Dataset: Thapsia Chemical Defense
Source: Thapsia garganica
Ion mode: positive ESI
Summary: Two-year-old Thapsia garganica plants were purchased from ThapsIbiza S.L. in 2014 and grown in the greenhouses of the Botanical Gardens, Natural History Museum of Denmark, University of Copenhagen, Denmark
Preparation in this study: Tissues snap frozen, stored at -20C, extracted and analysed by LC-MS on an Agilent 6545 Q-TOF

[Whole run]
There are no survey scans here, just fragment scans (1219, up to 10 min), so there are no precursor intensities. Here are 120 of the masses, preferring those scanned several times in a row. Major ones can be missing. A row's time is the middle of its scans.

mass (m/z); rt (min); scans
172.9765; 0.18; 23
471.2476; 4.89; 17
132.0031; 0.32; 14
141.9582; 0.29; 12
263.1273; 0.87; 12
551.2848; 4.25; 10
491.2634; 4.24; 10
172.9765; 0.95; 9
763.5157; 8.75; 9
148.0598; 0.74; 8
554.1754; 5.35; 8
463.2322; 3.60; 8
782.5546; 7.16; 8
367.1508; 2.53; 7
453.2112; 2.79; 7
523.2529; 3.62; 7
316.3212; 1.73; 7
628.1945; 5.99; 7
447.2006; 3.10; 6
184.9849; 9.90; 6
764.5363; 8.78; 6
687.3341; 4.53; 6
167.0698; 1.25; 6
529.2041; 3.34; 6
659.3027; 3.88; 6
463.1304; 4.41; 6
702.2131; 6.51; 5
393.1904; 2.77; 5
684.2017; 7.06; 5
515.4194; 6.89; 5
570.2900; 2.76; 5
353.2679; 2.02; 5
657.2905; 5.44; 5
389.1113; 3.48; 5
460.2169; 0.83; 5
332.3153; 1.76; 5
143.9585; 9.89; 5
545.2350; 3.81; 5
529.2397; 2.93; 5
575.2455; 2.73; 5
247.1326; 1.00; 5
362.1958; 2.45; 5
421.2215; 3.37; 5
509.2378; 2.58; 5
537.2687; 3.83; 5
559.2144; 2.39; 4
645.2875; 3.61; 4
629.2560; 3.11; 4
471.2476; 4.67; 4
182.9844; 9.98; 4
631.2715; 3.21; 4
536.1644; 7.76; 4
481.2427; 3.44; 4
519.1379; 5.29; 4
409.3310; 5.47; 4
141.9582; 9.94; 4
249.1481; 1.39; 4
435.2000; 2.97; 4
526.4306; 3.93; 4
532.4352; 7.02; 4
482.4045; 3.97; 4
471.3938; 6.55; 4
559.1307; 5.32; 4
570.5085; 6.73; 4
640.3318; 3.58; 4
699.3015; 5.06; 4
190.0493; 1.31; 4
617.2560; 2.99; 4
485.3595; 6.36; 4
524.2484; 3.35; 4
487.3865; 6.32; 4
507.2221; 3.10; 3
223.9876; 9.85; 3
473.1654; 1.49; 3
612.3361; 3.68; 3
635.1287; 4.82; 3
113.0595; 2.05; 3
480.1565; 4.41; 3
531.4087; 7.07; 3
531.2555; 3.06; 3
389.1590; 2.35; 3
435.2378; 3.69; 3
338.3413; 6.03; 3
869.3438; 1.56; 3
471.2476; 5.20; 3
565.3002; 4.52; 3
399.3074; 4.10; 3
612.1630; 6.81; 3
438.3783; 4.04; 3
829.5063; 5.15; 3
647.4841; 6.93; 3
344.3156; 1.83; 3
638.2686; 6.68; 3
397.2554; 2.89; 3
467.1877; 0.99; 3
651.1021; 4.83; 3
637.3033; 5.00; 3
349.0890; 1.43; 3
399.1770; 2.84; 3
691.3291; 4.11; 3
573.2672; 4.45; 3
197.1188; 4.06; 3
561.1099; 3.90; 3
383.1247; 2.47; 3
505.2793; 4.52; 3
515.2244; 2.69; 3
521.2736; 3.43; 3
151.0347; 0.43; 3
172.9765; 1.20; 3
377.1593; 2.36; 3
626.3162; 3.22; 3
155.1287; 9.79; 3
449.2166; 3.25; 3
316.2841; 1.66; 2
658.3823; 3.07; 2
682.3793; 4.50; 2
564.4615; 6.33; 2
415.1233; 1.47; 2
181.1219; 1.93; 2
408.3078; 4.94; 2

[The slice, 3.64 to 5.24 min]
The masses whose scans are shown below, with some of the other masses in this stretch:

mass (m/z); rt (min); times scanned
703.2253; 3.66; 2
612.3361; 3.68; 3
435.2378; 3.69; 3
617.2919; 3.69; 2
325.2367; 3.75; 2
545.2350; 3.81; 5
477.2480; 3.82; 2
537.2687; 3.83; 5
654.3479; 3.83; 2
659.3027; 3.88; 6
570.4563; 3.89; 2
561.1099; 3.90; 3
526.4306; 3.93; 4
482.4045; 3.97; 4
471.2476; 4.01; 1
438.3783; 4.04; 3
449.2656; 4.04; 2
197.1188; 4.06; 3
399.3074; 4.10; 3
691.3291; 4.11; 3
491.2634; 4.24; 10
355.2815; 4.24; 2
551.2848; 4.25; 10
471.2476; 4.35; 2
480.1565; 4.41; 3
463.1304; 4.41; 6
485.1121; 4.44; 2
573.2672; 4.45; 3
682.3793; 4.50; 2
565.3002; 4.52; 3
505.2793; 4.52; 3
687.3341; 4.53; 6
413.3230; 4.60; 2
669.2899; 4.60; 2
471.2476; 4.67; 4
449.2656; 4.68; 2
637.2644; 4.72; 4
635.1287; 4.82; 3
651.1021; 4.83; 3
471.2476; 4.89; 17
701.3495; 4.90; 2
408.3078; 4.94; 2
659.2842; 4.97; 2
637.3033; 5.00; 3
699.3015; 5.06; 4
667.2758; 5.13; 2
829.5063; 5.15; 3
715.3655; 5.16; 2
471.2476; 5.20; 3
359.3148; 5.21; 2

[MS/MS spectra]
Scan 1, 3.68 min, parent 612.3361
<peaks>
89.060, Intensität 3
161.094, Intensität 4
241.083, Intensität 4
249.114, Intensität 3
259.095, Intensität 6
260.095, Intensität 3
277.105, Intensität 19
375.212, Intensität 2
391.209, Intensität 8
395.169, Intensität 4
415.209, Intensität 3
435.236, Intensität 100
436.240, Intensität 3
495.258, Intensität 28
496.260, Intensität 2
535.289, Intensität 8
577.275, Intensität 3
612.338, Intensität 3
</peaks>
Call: C31H50NO11+; most likely C31H46O11 as [M+NH4]+. No structure assigned. Class: Carboxylic acids and derivatives.
Peaks: 612.338 C31H50NO11+ precursor; 535.289 C29H43O9+ (loss of C2H7NO2); 495.258 C26H39O9+; 435.236 C24H35O7+; 391.209 C22H31O6+; 277.105 C15H17O5+; 259.095 C15H15O4+

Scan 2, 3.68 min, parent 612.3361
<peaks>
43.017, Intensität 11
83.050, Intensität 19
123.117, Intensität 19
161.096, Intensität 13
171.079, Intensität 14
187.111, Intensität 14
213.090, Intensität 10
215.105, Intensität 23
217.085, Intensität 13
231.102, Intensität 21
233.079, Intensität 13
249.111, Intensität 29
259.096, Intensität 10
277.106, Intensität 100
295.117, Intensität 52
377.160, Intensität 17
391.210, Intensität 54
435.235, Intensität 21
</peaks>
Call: C31H50NO11+; most likely C31H46O11 as [M+NH4]+. No structure assigned. Class: Carboxylic acids and derivatives.
Peaks: 435.235 C24H35O7+; 391.210 C22H31O6+; 377.160 C20H25O7+; 295.117 C15H19O6+; 277.106 C15H17O5+; 259.096 C15H15O4+; 249.111 C14H17O4+; 233.079 C13H13O4+; 231.102 C14H15O3+; 217.085 C13H13O3+; 215.105 C14H15O2+; 213.090 C14H13O2+; 187.111 C13H15O+; 161.096 C11H13O+; 123.117 C9H15+; 83.050 C5H7O+; 43.017 C2H3O+

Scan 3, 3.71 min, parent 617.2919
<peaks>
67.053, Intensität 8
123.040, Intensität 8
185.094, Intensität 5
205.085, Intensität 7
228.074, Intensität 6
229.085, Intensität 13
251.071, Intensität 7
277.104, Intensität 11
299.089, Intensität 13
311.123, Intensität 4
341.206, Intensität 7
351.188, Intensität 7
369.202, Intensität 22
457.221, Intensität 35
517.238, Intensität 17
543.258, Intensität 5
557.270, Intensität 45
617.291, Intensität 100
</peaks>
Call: Comes out with scan 1, and together they fit one molecule, C31H46O11, as [M+NH4]+ there and [M+Na]+ here. The ion is then C31H46NaO11+.
Peaks: 617.291 C31H46NaO11+ precursor; 557.270 C29H42NaO9+ (loss of C2H4O2); 341.206 C20H30NaO3+; 311.123 C17H20NaO4+; 277.104 C13H18NaO5+; 251.071 C16H11O3+; 229.085 C14H13O3+; 228.074 C12H13NaO3+•; 205.085 C12H13O3+; 185.094 C11H14NaO+; 123.040 C5H8NaO2+; 67.053 C5H7+
Possible structures for C31H46O11 [M+Na]+ (probability): COC1C(O)C(C)OC(OC2CC3CCC4C(CCC5(C)C(C6=CC(=O)OC6)CCC45O)C3(O)C(OC(C)=O)C2)C1O (0.29); CCC(C)CCCCC(=O)OC1C(O)C(C)=C2C1C(C)(OC(C)=O)CC(OC(=O)C=C(C)C)C1(O)C2OC(=O)C1(C)O (in silico) (0.05); not listed (0.66)

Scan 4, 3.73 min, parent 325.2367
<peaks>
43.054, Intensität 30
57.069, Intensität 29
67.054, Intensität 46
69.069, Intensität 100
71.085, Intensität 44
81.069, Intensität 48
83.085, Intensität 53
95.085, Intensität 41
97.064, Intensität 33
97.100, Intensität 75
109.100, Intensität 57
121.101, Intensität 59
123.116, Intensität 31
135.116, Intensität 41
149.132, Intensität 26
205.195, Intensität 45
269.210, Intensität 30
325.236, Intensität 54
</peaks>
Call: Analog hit: MG 16:1 | [M+H-H2O]+ | delta +13.9793 | +O -H2. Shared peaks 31, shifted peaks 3. Ion formula C19H33O4+. Suggests CH2 oxidized to a carbonyl. The link is tentative.
Peaks: 325.236 C19H33O4+ precursor; 149.132 C11H17+; 135.116 C10H15+; 123.116 C9H15+; 121.101 C9H13+; 109.100 C8H13+; 97.100 C7H13+; 97.064 C6H9O+; 95.085 C7H11+; 83.085 C6H11+; 81.069 C6H9+; 71.085 C5H11+; 69.069 C5H9+; 67.054 C5H7+; 57.069 C4H9+

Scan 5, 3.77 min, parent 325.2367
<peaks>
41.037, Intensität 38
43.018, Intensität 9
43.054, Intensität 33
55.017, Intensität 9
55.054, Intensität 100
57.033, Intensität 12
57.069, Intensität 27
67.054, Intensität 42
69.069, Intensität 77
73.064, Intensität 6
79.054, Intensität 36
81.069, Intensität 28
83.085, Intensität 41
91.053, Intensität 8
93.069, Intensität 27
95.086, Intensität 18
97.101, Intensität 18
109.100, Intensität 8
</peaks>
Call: Level 3: related to the [M+H]+ ion of 10-Gingerol, CCCCCCCCCC(O)CC(=O)CCc1ccc(O)c(OC)c1, with -C2H2 (-26.0157 Da). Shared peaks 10, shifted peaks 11. That gives C19H32O4 ([M+H]+). The link is tentative.
Peaks: 109.100 C8H13+; 97.101 C7H13+; 95.086 C7H11+; 93.069 C7H9+; 91.053 C7H7+; 83.085 C6H11+; 81.069 C6H9+; 79.054 C6H7+; 69.069 C5H9+; 67.054 C5H7+; 57.069 C4H9+; 57.033 C3H5O+; 55.054 C4H7+; 55.017 C3H3O+; 43.054 C3H7+; 41.037 C3H5+

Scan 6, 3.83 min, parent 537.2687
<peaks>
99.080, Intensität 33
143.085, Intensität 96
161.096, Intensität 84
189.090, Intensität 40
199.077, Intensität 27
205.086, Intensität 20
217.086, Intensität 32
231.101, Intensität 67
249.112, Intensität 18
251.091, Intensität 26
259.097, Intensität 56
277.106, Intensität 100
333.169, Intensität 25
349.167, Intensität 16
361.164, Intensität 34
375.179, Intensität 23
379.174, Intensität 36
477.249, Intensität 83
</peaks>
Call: C28H41O10+; most likely C28H40O10 as [M+H]+. No structure assigned.
Peaks: 477.249 C26H37O8+ (loss of C2H4O2); 379.174 C20H27O7+; 375.179 C21H27O6+; 361.164 C20H25O6+; 333.169 C19H25O5+; 277.106 C15H17O5+; 259.097 C15H15O4+; 251.091 C13H15O5+; 249.112 C14H17O4+; 231.101 C14H15O3+; 217.086 C13H13O3+; 205.086 C12H13O3+; 189.090 C12H13O2+; 161.096 C11H13O+; 143.085 C11H11+; 99.080 C6H11O+

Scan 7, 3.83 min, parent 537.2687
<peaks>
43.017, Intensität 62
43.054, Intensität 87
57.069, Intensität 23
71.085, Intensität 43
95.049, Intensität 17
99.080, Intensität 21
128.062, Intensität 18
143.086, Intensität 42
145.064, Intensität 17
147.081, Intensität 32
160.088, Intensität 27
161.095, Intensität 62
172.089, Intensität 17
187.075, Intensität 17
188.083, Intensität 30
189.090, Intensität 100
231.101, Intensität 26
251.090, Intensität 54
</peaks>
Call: Composition C28H41O10+; not identified further.
Peaks: 251.090 C13H15O5+; 231.101 C14H15O3+; 189.090 C12H13O2+; 188.083 C12H12O2+•; 187.075 C12H11O2+; 172.089 C12H12O+•; 161.095 C11H13O+; 160.088 C11H12O+•; 147.081 C10H11O+; 145.064 C10H9O+; 143.086 C11H11+; 128.062 C10H8+•; 99.080 C6H11O+; 95.049 C6H7O+; 71.085 C5H11+; 57.069 C4H9+; 43.054 C3H7+; 43.017 C2H3O+

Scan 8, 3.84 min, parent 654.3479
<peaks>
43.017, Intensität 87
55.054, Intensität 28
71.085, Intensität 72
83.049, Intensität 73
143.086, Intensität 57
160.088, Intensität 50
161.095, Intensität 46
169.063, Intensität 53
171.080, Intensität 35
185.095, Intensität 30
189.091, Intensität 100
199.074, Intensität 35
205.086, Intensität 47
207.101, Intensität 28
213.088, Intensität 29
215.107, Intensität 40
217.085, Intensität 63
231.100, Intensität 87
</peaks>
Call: C33H52NO12+; most likely C33H48O12 as [M+NH4]+. No structure assigned.
Peaks: 231.100 C14H15O3+; 217.085 C13H13O3+; 215.107 C14H15O2+; 207.101 C12H15O3+; 205.086 C12H13O3+; 199.074 C13H11O2+; 189.091 C12H13O2+; 185.095 C13H13O+; 171.080 C12H11O+; 169.063 C12H9O+; 161.095 C11H13O+; 160.088 C11H12O+•; 143.086 C11H11+; 83.049 C5H7O+; 71.085 C5H11+; 55.054 C4H7+; 43.017 C2H3O+

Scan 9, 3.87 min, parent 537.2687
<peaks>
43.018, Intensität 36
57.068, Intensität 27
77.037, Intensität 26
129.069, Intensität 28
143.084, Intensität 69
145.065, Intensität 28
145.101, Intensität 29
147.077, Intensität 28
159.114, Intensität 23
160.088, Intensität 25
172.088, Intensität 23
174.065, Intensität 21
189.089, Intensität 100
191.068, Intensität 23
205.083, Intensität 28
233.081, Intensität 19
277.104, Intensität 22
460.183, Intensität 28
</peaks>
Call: C28H41O10+; most likely C28H40O10 as [M+H]+. No structure assigned. This scan alone may not settle the call.
Peaks: 233.081 C13H13O4+; 189.089 C12H13O2+; 172.088 C12H12O+•; 160.088 C11H12O+•; 145.101 C11H13+; 145.065 C10H9O+; 129.069 C10H9+; 77.037 C6H5+; 43.018 C2H3O+

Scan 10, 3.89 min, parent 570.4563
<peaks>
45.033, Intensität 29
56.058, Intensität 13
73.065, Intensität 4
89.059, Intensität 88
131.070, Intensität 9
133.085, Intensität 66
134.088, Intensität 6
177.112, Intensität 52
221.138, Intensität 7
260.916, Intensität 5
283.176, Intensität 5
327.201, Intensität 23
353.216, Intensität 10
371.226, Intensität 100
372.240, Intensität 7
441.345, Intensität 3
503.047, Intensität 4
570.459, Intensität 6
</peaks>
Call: C29H64NO9+; most likely C29H60O9 as [M+NH4]+. No structure assigned. Class: Organooxygen compounds.
Peaks: 570.459 C29H64NO9+ precursor; 371.226 C16H35O9+; 327.201 C14H31O8+; 283.176 C12H27O7+; 221.138 C10H21O5+; 177.112 C8H17O4+; 133.085 C6H13O3+; 131.070 C6H11O3+; 89.059 C4H9O2+; 73.065 C4H9O+; 45.033 C2H5O+
Possible structures for C29H60O9 [M+NH4]+ (probability): CCCCCCCCCCCC(C)OCCOCCOCCOCCOCCOCCOCCOCCO (0.26); CCCCCCCCCCCCCOCCOCCOCCOCCOCCOCCOCCOCCO (0.14); CCCCCCCCCCC(CC)OCCOCCOCCOCCOCCOCCOCCOCCO (in silico) (0.04); CCCCCCC(CCCCCC)OCCOCCOCCOCCOCCOCCOCCOCCO (in silico) (0.03); not listed (0.53)

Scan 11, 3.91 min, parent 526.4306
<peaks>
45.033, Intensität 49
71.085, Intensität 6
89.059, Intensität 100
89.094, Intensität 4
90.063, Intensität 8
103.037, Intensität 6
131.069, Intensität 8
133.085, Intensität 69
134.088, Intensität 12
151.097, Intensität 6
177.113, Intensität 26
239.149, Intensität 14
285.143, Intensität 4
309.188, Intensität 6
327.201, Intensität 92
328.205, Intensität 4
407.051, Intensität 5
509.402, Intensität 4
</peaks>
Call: C27H60NO8+; most likely C27H56O8 as [M+NH4]+. No structure assigned. Class: Organooxygen compounds.
Peaks: 509.402 C27H57O8+ (loss of NH3); 327.201 C14H31O8+; 239.149 C10H23O6+; 151.097 C6H15O4+; 131.069 C6H11O3+; 71.085 C5H11+; 45.033 C2H5O+
Possible structures for C27H56O8 [M+NH4]+ (probability): CCCCCCCCCCCCCOCCOCCOCCOCCOCCOCCOCCO (0.19); CCCCCCCCCCCC(C)OCCOCCOCCOCCOCCOCCOCCO (in silico) (0.10); not listed (0.71)

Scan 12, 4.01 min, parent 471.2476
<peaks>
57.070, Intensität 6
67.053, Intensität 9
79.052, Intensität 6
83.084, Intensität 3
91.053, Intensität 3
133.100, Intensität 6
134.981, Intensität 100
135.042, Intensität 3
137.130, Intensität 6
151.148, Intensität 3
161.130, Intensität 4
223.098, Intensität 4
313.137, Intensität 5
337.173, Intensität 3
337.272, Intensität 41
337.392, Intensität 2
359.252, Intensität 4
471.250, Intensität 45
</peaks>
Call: [M+Na]+ of C22H41O7P; a weak lead is CCCCCC=CCC=CCCCCCCCC(=O)OCC(O)COP(=O)(O)OC or something close to it. Class: Glycerophospholipids.
Peaks: 471.250 C22H41NaO7P+ precursor; 359.252 C21H36NaO3+; 134.981 CH5NaO4P+; 133.100 C10H13+; 67.053 C5H7+; 57.070 C4H9+
Possible structures for C22H41O7P [M+Na]+ (probability): CCCCCC=CCC=CCCCCCCCC(=O)OCC(O)COP(=O)(O)OC (0.44); CCCCCC=CCC=CCCCCCCCC(=O)OC(CO)COP(=O)(O)OC (in silico) (0.06); not listed (0.50)

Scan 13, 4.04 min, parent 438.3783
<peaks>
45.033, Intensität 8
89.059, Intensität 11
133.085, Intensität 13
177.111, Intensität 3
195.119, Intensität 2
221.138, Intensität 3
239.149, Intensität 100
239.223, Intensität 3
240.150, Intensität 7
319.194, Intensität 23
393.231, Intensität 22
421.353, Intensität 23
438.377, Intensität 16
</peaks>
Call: C23H52NO6+; most likely C23H48O6 as [M+NH4]+. No structure assigned. Class: Organooxygen compounds.
Peaks: 438.377 C23H52NO6+ precursor; 421.353 C23H49O6+ (loss of NH3); 239.149 C10H23O6+; 45.033 C2H5O+
Possible structures for C23H48O6 [M+NH4]+ (probability): 2-[2-[2-[2-(2-tridecoxyethoxy)ethoxy]ethoxy]ethoxy]ethanol, CCCCCCCCCCCCCOCCOCCOCCOCCOCCO (0.20); CCCCCCCCCCCC(C)OCCOCCOCCOCCOCCO (in silico) (0.08); CC(C)CC(C)CCCC(C)CCOCCOCCOCCOCCOCCO (0.03); not listed (0.69)

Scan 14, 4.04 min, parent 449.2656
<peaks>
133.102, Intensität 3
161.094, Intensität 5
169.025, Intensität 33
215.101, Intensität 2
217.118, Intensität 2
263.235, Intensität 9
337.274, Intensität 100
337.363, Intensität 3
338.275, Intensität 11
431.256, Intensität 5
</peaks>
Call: Appears at about the same time as scan 12, and together they fit one molecule, C22H41O7P, as [M+Na]+ there and [M+H]+ here. [M+H]+ of C22H41O7P; a weak lead is CCCCCC=CCC=CCCCCCCCC(=O)OCC(O)COP(=O)(O)OC or something close to it. Class: Glycerophospholipids.
Peaks: 431.256 C22H40O6P+ (loss of H2O); 337.274 C21H37O3+; 263.235 C18H31O+; 169.025 C4H10O5P+
Possible structures for C22H41O7P [M+H]+ (probability): CCCCCC=CCC=CCCCCCCCC(=O)OCC(O)COP(=O)(O)OC (0.35); CCCCCC=CCC=CCCCCCCCC(=O)OC(CO)COP(=O)(O)OC (in silico) (0.04); not listed (0.61)

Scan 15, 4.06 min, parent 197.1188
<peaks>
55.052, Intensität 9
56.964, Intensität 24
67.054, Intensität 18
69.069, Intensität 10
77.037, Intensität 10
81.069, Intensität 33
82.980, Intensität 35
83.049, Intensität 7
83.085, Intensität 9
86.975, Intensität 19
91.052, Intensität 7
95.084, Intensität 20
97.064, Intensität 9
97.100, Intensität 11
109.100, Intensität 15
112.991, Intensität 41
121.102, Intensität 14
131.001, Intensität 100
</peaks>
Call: Fragments with one fitting formula: 121.102 C9H13+. No formula scored well. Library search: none.

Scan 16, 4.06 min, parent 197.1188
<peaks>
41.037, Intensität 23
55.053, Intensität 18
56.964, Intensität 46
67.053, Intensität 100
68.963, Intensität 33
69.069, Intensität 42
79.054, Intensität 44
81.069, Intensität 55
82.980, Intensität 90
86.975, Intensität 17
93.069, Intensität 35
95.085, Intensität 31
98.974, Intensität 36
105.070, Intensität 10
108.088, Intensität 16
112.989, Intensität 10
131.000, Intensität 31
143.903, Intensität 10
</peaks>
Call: Fragments with one fitting formula: 105.070 C8H9+. No formula scored well. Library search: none.

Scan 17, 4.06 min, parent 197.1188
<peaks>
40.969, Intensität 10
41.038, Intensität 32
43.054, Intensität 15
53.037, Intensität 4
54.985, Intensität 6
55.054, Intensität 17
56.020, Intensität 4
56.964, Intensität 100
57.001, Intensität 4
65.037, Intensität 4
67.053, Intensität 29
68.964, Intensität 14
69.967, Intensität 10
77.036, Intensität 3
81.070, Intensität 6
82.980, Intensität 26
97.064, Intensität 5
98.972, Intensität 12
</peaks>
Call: Fragments with one fitting formula: 81.070 C6H9+, 55.054 C4H7+, 43.054 C3H7+. No formula scored well. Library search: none.

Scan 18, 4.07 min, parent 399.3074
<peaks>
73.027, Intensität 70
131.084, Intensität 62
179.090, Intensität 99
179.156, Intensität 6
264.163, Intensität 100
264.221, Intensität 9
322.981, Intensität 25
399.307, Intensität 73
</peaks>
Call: Composition C21H44NaO5+; not identified further. Another ion of the same compound would help confirm this.

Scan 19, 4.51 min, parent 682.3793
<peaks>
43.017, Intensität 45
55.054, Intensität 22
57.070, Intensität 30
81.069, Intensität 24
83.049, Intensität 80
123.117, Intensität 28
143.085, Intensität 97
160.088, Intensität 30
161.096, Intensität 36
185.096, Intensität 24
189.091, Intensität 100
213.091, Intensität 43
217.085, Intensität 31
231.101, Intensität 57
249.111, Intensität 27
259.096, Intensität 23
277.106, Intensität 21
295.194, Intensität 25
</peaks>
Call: Composition C35H56NO12+; not identified further. Class: Carboxylic acids and derivatives.
Peaks: 295.194 C20H25NO+•; 277.106 C15H17O5+; 259.096 C15H15O4+; 249.111 C14H17O4+; 231.101 C14H15O3+; 217.085 C13H13O3+; 213.091 C14H13O2+; 189.091 C12H13O2+; 185.096 C13H13O+; 161.096 C11H13O+; 160.088 C11H12O+•; 143.085 C11H11+; 123.117 C9H15+; 83.049 C5H7O+; 81.069 C6H9+; 57.070 C4H9+; 55.054 C4H7+; 43.017 C2H3O+

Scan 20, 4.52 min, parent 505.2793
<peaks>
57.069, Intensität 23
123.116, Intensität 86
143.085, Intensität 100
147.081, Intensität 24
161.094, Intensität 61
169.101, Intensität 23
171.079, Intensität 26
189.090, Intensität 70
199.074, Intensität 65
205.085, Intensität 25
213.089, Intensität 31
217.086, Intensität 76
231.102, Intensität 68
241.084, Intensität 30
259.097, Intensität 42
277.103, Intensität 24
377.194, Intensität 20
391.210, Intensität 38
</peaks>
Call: C28H41O8+; most likely C28H40O8 as [M+H]+. No structure assigned.
Peaks: 391.210 C22H31O6+; 377.194 C21H29O6+; 259.097 C15H15O4+; 241.084 C15H13O3+; 231.102 C14H15O3+; 217.086 C13H13O3+; 213.089 C14H13O2+; 205.085 C12H13O3+; 199.074 C13H11O2+; 189.090 C12H13O2+; 171.079 C12H11O+; 169.101 C13H13+; 147.081 C10H11O+; 143.085 C11H11+; 123.116 C9H15+; 57.069 C4H9+

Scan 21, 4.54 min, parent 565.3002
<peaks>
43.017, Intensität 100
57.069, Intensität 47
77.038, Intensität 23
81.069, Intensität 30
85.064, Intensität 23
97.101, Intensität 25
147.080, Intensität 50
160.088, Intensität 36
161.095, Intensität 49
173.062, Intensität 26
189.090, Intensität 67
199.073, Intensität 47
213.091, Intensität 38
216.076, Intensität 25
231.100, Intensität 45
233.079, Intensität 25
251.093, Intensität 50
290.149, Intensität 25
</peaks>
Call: Ion formula probably C30H45O10+.
Peaks: 290.149 C17H22O4+•; 233.079 C13H13O4+; 231.100 C14H15O3+; 216.076 C13H12O3+•; 213.091 C14H13O2+; 189.090 C12H13O2+; 161.095 C11H13O+; 160.088 C11H12O+•; 147.080 C10H11O+; 97.101 C7H13+; 85.064 C5H9O+; 81.069 C6H9+; 77.038 C6H5+; 57.069 C4H9+; 43.017 C2H3O+

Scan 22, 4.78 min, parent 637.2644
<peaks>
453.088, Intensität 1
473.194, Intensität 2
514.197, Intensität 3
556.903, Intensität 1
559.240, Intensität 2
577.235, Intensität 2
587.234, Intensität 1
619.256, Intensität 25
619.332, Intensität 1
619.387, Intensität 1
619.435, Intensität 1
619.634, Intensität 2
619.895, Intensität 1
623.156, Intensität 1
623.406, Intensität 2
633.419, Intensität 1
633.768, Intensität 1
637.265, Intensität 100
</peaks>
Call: Ion formula probably C36H37N4O7+.
Peaks: 637.265 C36H37N4O7+ precursor; 619.256 C36H35N4O6+ (loss of H2O); 577.235 C35H33N2O6+ (loss of CH4N2O); 559.240 C32H35N2O7+ (loss of C4H2N2)
Possible structures for C36H36N4O7 [M+H]+ (probability): COCCC1=Cc2nc1ccc1[nH]c(cc1CCOC)c1nc(ccc3[nH]c2cc3CCOC)-c2ccc(C(=O)O)c(C(=O)OC)c2-1 (0.20); C=CC1=C(C)c2cc3nc(cc4[nH]c(cc5[nH]c(cc1n2)c(CO)c5CCC(=O)O)c(CCC(=O)O)c4C)C(COC(C)=O)=C3C=C (in silico) (0.05); C=CC1=C(C)c2cc3[nH]c(cc4nc(cc5[nH]c(cc1n2)c(C)c5C=C)C(CO)=C4CCC(=O)OC)c(CCC(=O)OC)c3C(=O)O (in silico) (0.03); not listed (0.72)

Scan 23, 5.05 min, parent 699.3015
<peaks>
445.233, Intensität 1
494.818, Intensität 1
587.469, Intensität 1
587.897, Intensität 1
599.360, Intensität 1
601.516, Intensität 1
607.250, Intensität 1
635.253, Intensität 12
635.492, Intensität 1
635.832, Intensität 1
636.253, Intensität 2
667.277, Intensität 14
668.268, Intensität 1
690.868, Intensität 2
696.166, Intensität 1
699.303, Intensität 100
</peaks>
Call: C38H43N4O9+; most likely C38H42N4O9 as [M+H]+. No structure assigned. Class: Tetrapyrroles and derivatives.
Peaks: 699.303 C38H43N4O9+ precursor; 667.277 C37H39N4O8+ (loss of CH4O); 635.253 C36H35N4O7+
Possible structures for C38H42N4O9 [M+H]+ (probability): COC(=O)CCC1=C(CC(=O)OC)c2cc3[nH]c(cc4nc(cc5[nH]c(cc1n2)c(CCC(=O)OC)c5CC(=O)OC)C(C)(C)C4=O)c(C)c3C (0.10); COC(=O)CCC1=C(CC(=O)OC)c2cc3[nH]c(cc4nc(cc5[nH]c(cc1n2)c(CCC(=O)OC)c5CC(=O)OC)C(=O)C4(C)C)c(C)c3C (0.08); CCc1c(C)c2cc3[nH]c(cc4nc(c(C(C(=O)OC)C(=O)OC)c5nc(cc1[nH]2)C(C)=C5C(=O)OC)C(CCC(=O)OC)C4C)c(C)c3C=O (in silico) (0.04); not listed (0.78)

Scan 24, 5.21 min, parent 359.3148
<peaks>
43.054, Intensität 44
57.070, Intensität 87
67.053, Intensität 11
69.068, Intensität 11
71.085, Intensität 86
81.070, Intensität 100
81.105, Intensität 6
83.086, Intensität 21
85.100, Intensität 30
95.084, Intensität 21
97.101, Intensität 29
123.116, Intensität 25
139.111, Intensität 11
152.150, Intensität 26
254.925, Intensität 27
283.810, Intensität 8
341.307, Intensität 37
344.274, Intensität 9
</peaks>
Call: C21H43O4+; most likely C21H42O4 as [M+H]+. No structure assigned.
Peaks: 139.111 C9H15O+; 123.116 C9H15+; 97.101 C7H13+; 85.100 C6H13+; 83.086 C6H11+; 81.070 C6H9+; 71.085 C5H11+; 67.053 C5H7+; 57.070 C4H9+; 43.054 C3H7+

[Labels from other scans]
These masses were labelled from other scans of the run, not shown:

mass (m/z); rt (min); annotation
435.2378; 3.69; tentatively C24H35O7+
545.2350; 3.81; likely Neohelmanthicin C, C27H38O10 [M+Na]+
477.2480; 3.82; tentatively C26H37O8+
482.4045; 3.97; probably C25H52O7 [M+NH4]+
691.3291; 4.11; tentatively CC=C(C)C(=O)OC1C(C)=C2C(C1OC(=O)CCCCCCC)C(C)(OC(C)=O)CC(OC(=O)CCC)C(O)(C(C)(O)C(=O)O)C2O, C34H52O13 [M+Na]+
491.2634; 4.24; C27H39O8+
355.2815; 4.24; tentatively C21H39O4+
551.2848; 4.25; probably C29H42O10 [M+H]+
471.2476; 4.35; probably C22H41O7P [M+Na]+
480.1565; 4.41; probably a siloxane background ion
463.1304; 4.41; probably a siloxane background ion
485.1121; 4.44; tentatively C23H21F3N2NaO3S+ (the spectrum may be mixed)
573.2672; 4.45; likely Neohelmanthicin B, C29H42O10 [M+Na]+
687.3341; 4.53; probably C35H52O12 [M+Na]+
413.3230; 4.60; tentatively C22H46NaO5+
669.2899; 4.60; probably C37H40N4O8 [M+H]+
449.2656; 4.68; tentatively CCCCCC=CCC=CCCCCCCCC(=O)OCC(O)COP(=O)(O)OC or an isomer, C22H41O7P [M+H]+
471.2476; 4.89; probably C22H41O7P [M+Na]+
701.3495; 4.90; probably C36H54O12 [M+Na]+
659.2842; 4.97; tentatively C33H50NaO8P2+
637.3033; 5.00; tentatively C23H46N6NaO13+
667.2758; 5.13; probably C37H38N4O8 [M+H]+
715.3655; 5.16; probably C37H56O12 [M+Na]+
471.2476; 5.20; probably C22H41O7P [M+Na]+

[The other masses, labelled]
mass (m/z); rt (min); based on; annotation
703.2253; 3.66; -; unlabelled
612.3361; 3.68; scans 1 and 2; probably C31H46O11 [M+NH4]+
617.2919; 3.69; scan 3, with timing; probably [M+Na]+ of the molecule that gives 612.3361 (C31H46O11)
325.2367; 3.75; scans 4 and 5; probably C19H32O4 [M+H]+
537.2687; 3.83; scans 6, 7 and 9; probably C28H40O10 [M+H]+
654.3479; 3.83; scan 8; probably C33H48O12 [M+NH4]+
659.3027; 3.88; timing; probably [M+Na]+ of the molecule that gives 654.3479 (C33H48O12)
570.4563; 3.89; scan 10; probably C29H60O9 [M+NH4]+
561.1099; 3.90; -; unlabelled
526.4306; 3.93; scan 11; probably C27H56O8 [M+NH4]+
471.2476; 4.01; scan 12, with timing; probably [M+Na]+ of the molecule that gives 449.2656 (tentatively CCCCCC=CCC=CCCCCCCCC(=O)OCC(O)COP(=O)(O)OC or an isomer)
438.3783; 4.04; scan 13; probably C23H48O6 [M+NH4]+
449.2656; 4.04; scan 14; tentatively CCCCCC=CCC=CCCCCCCCC(=O)OCC(O)COP(=O)(O)OC or an isomer, C22H41O7P [M+H]+
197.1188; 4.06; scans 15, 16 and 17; unlabelled
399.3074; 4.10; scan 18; probably C21H44NaO5+
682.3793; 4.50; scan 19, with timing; probably [M+NH4]+ of the molecule that gives 687.3341 (C35H52O12)
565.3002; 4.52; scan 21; tentatively C30H45O10+
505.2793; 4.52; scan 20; probably C28H40O8 [M+H]+
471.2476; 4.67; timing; probably [M+Na]+ of the molecule that gives 449.2656 (tentatively CCCCCC=CCC=CCCCCCCCC(=O)OCC(O)COP(=O)(O)OC or an isomer)
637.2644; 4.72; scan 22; tentatively C36H37N4O7+
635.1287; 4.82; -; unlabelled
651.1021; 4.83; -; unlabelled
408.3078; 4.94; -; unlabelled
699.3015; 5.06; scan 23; probably C38H42N4O9 [M+H]+
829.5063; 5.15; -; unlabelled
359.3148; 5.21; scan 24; probably C21H42O4 [M+H]+

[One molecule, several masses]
- At 3.68 min, 2 masses probably come from one molecule, C31H46O11: 612.3361 [M+NH4]+ and 617.2919 [M+Na]+.
- At 3.83 min, 2 masses probably come from one molecule, C33H48O12: 654.3479 [M+NH4]+ and 659.3027 [M+Na]+.
- At 4.04 min, 2 masses probably come from one molecule, tentatively CCCCCC=CCC=CCCCCCCCC(=O)OCC(O)COP(=O)(O)OC or an isomer (C22H41O7P): 449.2656 [M+H]+ and 471.2476 [M+Na]+.
- At 4.53 min, 2 masses probably come from one molecule, C35H52O12: 687.3341 [M+Na]+ and 682.3793 [M+NH4]+.
- At 4.68 min, 2 masses probably come from one molecule, tentatively CCCCCC=CCC=CCCCCCCCC(=O)OCC(O)COP(=O)(O)OC or an isomer (C22H41O7P): 449.2656 [M+H]+ and 471.2476 [M+Na]+.